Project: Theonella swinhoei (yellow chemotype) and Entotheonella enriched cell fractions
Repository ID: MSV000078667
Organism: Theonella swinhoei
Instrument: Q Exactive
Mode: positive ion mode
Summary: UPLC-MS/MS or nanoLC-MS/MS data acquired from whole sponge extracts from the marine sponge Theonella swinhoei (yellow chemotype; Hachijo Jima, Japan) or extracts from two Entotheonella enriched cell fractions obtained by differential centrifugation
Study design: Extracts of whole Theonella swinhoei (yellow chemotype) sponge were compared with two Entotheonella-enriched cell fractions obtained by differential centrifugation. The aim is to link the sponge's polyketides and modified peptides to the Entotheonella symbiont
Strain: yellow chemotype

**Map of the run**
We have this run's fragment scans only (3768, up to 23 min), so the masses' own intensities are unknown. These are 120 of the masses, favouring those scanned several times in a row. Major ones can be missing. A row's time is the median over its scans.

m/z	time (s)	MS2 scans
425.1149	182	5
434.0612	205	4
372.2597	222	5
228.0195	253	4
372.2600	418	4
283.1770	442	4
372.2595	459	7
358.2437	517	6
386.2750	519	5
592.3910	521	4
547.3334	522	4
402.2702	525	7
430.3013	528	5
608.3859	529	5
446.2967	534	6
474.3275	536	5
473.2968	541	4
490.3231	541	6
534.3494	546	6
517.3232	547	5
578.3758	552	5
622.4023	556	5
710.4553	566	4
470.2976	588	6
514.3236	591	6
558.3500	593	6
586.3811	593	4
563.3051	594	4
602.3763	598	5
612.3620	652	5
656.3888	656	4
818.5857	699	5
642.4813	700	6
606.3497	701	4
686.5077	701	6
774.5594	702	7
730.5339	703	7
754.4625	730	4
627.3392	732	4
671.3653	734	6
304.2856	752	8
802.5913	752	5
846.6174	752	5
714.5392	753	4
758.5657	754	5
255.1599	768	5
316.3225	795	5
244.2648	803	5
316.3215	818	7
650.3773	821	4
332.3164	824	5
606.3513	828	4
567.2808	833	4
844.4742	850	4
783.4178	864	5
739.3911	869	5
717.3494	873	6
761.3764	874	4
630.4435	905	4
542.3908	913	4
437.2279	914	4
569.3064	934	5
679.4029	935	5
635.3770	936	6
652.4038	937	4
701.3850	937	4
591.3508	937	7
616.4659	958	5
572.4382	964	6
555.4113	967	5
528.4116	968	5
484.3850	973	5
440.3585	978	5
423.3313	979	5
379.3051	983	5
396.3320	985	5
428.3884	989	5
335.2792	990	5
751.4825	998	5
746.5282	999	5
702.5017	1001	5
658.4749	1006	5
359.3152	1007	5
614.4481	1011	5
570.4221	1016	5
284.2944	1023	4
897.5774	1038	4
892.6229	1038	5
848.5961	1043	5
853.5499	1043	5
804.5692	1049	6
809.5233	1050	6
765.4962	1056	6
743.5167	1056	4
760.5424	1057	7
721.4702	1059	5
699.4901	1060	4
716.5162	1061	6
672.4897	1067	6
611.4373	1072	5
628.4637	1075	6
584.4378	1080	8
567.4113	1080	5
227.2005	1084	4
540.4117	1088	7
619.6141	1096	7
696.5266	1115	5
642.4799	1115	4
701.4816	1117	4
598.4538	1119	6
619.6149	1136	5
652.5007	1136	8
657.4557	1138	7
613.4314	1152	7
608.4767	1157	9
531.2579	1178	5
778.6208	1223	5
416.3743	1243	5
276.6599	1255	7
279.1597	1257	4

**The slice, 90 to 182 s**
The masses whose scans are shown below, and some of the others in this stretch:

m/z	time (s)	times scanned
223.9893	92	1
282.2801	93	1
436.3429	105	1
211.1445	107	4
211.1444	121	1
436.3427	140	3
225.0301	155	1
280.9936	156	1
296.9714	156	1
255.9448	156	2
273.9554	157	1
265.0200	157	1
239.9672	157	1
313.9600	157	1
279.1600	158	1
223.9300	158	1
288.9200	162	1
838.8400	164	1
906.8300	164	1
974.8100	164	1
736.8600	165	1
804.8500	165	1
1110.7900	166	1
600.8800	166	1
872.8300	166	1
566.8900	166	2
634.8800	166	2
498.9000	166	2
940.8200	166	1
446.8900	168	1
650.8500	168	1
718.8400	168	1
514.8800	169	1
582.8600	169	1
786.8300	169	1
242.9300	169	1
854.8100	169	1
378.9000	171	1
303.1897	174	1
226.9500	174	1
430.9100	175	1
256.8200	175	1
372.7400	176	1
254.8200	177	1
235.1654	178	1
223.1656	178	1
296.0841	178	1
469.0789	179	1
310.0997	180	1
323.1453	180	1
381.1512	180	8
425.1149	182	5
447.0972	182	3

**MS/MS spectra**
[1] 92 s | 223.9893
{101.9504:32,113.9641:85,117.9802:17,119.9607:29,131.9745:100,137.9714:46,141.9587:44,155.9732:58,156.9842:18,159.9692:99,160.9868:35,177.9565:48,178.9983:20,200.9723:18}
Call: Likely inorganic or metal-containing ion.

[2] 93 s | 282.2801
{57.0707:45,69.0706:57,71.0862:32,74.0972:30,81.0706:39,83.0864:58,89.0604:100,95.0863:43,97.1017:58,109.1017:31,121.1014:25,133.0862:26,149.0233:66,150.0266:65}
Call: The ion is C18H36NO+. Class: Fatty Acyls.
Assigned peaks:
  m/z 57.0707 C4H9+
  m/z 69.0706 C5H9+
  m/z 71.0862 C5H11+
  m/z 74.0972 C4H12N+
  m/z 81.0706 C6H9+
  m/z 83.0864 C6H11+
  m/z 95.0863 C7H11+
  m/z 97.1017 C7H13+
  m/z 109.1017 C8H13+
  m/z 121.1014 C9H13+

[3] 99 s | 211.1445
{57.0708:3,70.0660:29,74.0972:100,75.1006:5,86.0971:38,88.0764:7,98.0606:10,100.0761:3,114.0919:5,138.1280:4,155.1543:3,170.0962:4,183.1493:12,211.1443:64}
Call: The ion is C11H19N2O2+. Class: Carboxylic acids and derivatives.
Assigned peaks:
  m/z 70.0660 C4H8N+
  m/z 74.0972 C4H12N+
  m/z 86.0971 C5H12N+
  m/z 88.0764 C4H10NO+
  m/z 98.0606 C5H8NO+
  m/z 114.0919 C6H12NO+
  m/z 138.1280 C9H16N+
  m/z 183.1493 C10H19N2O+
  m/z 211.1443 precursor

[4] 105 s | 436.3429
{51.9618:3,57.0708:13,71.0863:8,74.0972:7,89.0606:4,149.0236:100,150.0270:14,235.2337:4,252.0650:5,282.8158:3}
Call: Likely formula C26H42O4 ([M+NH4]+, ion C26H46NO4+).
Assigned peaks:
  m/z 57.0708 C4H9+
  m/z 71.0863 C5H11+
  m/z 149.0236 C8H5O3+

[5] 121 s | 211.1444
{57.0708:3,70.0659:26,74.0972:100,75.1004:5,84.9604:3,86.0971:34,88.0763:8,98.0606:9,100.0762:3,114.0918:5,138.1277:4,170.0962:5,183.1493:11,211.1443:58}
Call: The ion is C11H19N2O2+.
Assigned peaks:
  m/z 70.0659 C4H8N+
  m/z 74.0972 C4H12N+
  m/z 86.0971 C5H12N+
  m/z 88.0763 C4H10NO+
  m/z 98.0606 C5H8NO+
  m/z 114.0918 C6H12NO+
  m/z 183.1493 C10H19N2O+
  m/z 211.1443 precursor

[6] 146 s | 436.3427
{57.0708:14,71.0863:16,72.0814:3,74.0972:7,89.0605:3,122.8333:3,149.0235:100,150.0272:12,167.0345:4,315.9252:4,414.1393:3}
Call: Likely formula C26H42O4 ([M+NH4]+, ion C26H46NO4+). Class: Benzene and substituted derivatives.
Assigned peaks:
  m/z 57.0708 C4H9+
  m/z 71.0863 C5H11+
  m/z 149.0235 C8H5O3+

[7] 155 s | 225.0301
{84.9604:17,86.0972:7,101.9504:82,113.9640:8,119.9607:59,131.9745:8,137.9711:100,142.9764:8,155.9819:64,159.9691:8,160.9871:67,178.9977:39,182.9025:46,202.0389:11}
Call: Likely inorganic or metal-containing ion.

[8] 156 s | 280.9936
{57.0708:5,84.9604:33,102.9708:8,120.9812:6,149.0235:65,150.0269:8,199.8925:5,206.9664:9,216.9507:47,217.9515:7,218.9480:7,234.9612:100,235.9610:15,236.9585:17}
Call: Likely inorganic or metal-containing ion.

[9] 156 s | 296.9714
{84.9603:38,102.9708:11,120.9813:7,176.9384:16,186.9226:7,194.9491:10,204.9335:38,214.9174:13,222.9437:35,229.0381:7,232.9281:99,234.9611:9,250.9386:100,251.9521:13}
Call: Likely inorganic or metal-containing ion.

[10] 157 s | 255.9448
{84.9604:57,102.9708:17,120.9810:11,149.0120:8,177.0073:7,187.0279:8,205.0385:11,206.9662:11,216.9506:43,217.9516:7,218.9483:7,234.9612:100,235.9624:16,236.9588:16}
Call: Likely inorganic or metal-containing ion.

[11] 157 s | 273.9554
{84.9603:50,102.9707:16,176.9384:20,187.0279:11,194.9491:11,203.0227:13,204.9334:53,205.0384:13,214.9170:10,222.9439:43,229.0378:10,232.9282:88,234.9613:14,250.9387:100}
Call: Likely inorganic or metal-containing ion.

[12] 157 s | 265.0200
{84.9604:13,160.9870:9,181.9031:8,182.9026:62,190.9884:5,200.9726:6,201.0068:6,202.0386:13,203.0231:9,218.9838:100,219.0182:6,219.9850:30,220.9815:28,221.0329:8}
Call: Likely inorganic or metal-containing ion. This scan alone may not settle the call.

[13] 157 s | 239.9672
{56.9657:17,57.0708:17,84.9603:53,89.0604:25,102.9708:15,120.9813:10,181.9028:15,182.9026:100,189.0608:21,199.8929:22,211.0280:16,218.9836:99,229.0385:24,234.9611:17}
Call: No formula scored well. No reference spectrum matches.

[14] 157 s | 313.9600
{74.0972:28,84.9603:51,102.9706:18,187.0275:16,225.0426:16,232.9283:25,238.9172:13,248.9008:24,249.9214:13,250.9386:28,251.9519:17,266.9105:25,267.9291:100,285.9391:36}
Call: Likely inorganic or metal-containing ion.

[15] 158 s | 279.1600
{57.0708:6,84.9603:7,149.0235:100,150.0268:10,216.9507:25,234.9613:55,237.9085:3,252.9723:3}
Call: Likely formula C16H22O4 ([M+H]+, ion C16H23O4+). Class: Benzene and substituted derivatives.
Assigned peaks:
  m/z 57.0708 C4H9+
  m/z 149.0235 C8H5O3+

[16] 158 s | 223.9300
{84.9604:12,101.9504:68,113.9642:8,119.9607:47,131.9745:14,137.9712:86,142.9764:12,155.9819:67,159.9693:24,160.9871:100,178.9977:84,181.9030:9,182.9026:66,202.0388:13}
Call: Likely inorganic or metal-containing ion.

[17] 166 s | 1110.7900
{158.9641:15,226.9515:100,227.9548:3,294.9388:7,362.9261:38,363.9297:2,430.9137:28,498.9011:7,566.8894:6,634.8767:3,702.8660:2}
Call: Likely salt cluster ion.

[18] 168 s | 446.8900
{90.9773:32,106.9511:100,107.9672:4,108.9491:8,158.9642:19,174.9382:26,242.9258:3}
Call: Likely inorganic or metal-containing ion.

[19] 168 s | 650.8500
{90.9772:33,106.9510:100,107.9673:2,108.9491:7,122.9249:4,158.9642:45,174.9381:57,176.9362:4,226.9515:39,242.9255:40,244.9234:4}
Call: Likely inorganic or metal-containing ion.

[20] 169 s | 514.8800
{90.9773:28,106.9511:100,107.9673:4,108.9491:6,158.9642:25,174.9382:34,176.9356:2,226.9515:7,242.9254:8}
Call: Likely inorganic or metal-containing ion.

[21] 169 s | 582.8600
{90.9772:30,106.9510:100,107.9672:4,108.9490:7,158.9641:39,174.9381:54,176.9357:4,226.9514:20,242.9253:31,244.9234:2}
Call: Likely inorganic or metal-containing ion.

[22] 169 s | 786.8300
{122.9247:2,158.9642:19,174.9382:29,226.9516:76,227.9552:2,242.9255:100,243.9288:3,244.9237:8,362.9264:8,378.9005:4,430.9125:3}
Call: Probably not a sample metabolite as such: salt cluster ion, C11H7O18F6Na9K+.

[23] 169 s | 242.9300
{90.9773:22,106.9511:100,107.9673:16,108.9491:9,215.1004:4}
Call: Likely inorganic or metal-containing ion.

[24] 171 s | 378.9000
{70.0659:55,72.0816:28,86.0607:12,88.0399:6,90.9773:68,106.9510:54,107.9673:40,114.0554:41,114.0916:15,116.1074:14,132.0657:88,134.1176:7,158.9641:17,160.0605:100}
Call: Low-mass fragments fit 134.1176 C6H16NO2+, 132.0657 C5H10NO3+, 116.1074 C6H14NO+, 114.0554 C5H8NO2+, 88.0399 C3H6NO2+, 86.0607 C4H8NO+, 72.0816 C4H10N+, 70.0659 C4H8N+. No formula scored well. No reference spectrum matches.

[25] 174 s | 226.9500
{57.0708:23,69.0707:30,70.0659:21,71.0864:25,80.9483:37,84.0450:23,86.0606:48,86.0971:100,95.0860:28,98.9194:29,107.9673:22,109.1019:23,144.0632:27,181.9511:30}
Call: No formula scored well. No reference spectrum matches.

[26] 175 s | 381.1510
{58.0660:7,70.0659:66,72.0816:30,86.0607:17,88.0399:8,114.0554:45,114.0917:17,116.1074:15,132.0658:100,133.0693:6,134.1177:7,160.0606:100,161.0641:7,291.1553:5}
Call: [M+H]+ of EGTA (C14H24N2O10); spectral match. O=C(O)CN(CCOCCOCCN(CC(=O)O)CC(=O)O)CC(=O)O Regioisomers cannot be ruled out by MS2. (Organic acids and derivatives / Carboxylic acids and derivatives).
Assigned peaks:
  m/z 58.0660 C3H8N+
  m/z 70.0659 C4H8N+
  m/z 72.0816 C4H10N+
  m/z 86.0607 C4H8NO+
  m/z 88.0399 C3H6NO2+
  m/z 114.0554 C5H8NO2+
  m/z 114.0917 C6H12NO+
  m/z 116.1074 C6H14NO+
  m/z 132.0658 C5H10NO3+
  m/z 134.1177 C6H16NO2+
  m/z 160.0606 C6H10NO4+ (piece *CCN(CC(=O)O)CC(=O)O)
  m/z 291.1553 C12H23N2O6+

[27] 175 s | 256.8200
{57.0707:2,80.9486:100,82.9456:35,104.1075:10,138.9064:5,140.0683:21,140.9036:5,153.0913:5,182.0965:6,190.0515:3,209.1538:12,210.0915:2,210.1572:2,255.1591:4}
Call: Likely inorganic or metal-containing ion.

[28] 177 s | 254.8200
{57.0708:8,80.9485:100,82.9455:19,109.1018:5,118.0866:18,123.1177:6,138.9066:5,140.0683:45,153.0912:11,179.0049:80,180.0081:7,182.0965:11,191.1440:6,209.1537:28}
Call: No formula scored well. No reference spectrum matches.

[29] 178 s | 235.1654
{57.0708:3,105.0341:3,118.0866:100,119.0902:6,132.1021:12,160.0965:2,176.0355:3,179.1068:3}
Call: The ion is C10H23N2O4+.
Assigned peaks:
  m/z 118.0866 C5H12NO2+
  m/z 132.1021 C6H14NO2+

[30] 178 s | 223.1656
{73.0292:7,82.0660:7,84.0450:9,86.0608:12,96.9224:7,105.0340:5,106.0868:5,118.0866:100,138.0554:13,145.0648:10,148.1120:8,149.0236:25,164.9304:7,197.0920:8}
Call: Tentative composition C9H23N2O4+.
Assigned peaks:
  m/z 73.0292 C3H5O2+
  m/z 82.0660 C5H8N+
  m/z 84.0450 C4H6NO+
  m/z 86.0608 C4H8NO+
  m/z 105.0340 C7H5O+
  m/z 106.0868 C4H12NO2+
  m/z 118.0866 C5H12NO2+

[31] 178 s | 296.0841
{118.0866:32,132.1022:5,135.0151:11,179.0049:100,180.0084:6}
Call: Low-mass fragments fit 118.0866 C5H12NO2+. Ranked ion formulas (unconfirmed): C17H15NO2P+, score 0.11. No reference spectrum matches.

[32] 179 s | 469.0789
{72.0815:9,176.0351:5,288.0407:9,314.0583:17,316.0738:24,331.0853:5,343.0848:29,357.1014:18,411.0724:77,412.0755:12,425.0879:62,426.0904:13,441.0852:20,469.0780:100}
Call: Losses from the precursor: CO to 441.0852. Low-mass fragments fit 72.0815 C4H10N+. No formula scored well. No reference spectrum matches.

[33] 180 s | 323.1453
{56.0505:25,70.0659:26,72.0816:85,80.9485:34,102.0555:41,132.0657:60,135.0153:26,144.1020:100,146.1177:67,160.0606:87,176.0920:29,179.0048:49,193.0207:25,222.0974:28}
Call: Likely formula C12H22N2O8 ([M+H]+, ion C12H23N2O8+). Class: Carboxylic acids and derivatives.
Assigned peaks:
  m/z 56.0505 C3H6N+
  m/z 70.0659 C4H8N+
  m/z 72.0816 C4H10N+
  m/z 102.0555 C4H8NO2+
  m/z 132.0657 C5H10NO3+
  m/z 144.1020 C7H14NO2+
  m/z 146.1177 C7H16NO2+
  m/z 160.0606 C6H10NO4+
  m/z 176.0920 C7H14NO4+
  m/z 222.0974 C8H16NO6+
Structure candidates for C12H22N2O8 [M+H]+, most likely first:
  O=C(O)CNCCOCCOCCN(CC(=O)O)CC(=O)O (in silico) 19%
  none of these 81%

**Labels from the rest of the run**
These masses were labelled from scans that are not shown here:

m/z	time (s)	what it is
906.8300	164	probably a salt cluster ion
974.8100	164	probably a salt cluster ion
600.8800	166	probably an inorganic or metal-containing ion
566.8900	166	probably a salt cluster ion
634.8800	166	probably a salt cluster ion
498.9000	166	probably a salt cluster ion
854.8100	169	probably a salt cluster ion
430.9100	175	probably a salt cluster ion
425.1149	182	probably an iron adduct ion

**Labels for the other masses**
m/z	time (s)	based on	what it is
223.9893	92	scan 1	probably an inorganic or metal-containing ion
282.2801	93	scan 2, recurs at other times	C18H36NO+ (perhaps background, or a peak's tail)
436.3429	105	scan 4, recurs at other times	probably C26H42O4 [M+NH4]+ (perhaps background, or a peak's tail)
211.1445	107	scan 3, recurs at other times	C11H19N2O2+ (perhaps background, or a peak's tail)
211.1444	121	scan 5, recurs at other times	C11H19N2O2+ (perhaps background, or a peak's tail)
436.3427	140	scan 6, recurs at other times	probably C26H42O4 [M+NH4]+ (perhaps background, or a peak's tail)
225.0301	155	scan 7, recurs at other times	probably an inorganic or metal-containing ion (perhaps background, or a peak's tail)
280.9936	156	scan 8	probably an inorganic or metal-containing ion
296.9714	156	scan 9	probably an inorganic or metal-containing ion
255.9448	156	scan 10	probably an inorganic or metal-containing ion
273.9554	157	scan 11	probably an inorganic or metal-containing ion
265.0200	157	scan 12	probably an inorganic or metal-containing ion
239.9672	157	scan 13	unassigned
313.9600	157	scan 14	probably an inorganic or metal-containing ion
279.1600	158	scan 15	probably C16H22O4 [M+H]+
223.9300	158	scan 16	probably an inorganic or metal-containing ion
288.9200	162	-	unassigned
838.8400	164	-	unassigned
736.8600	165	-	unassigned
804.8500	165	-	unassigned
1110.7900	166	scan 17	probably a salt cluster ion
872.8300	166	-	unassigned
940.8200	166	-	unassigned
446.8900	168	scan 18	probably an inorganic or metal-containing ion
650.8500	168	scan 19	probably an inorganic or metal-containing ion
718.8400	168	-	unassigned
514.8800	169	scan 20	probably an inorganic or metal-containing ion
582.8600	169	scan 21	probably an inorganic or metal-containing ion
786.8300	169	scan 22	probably a salt cluster ion
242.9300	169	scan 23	probably an inorganic or metal-containing ion
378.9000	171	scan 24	unassigned
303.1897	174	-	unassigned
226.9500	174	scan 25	unassigned
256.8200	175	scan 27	probably an inorganic or metal-containing ion
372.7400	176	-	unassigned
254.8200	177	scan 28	unassigned
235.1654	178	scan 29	C10H23N2O4+
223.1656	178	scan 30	tentatively C9H23N2O4+
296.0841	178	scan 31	unassigned
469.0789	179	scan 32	unassigned
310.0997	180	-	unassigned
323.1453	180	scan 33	probably C12H22N2O8 [M+H]+
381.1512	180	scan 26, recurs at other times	putatively EGTA, C14H24N2O10 [M+H]+, usually a lab contaminant (perhaps background, or a peak's tail)
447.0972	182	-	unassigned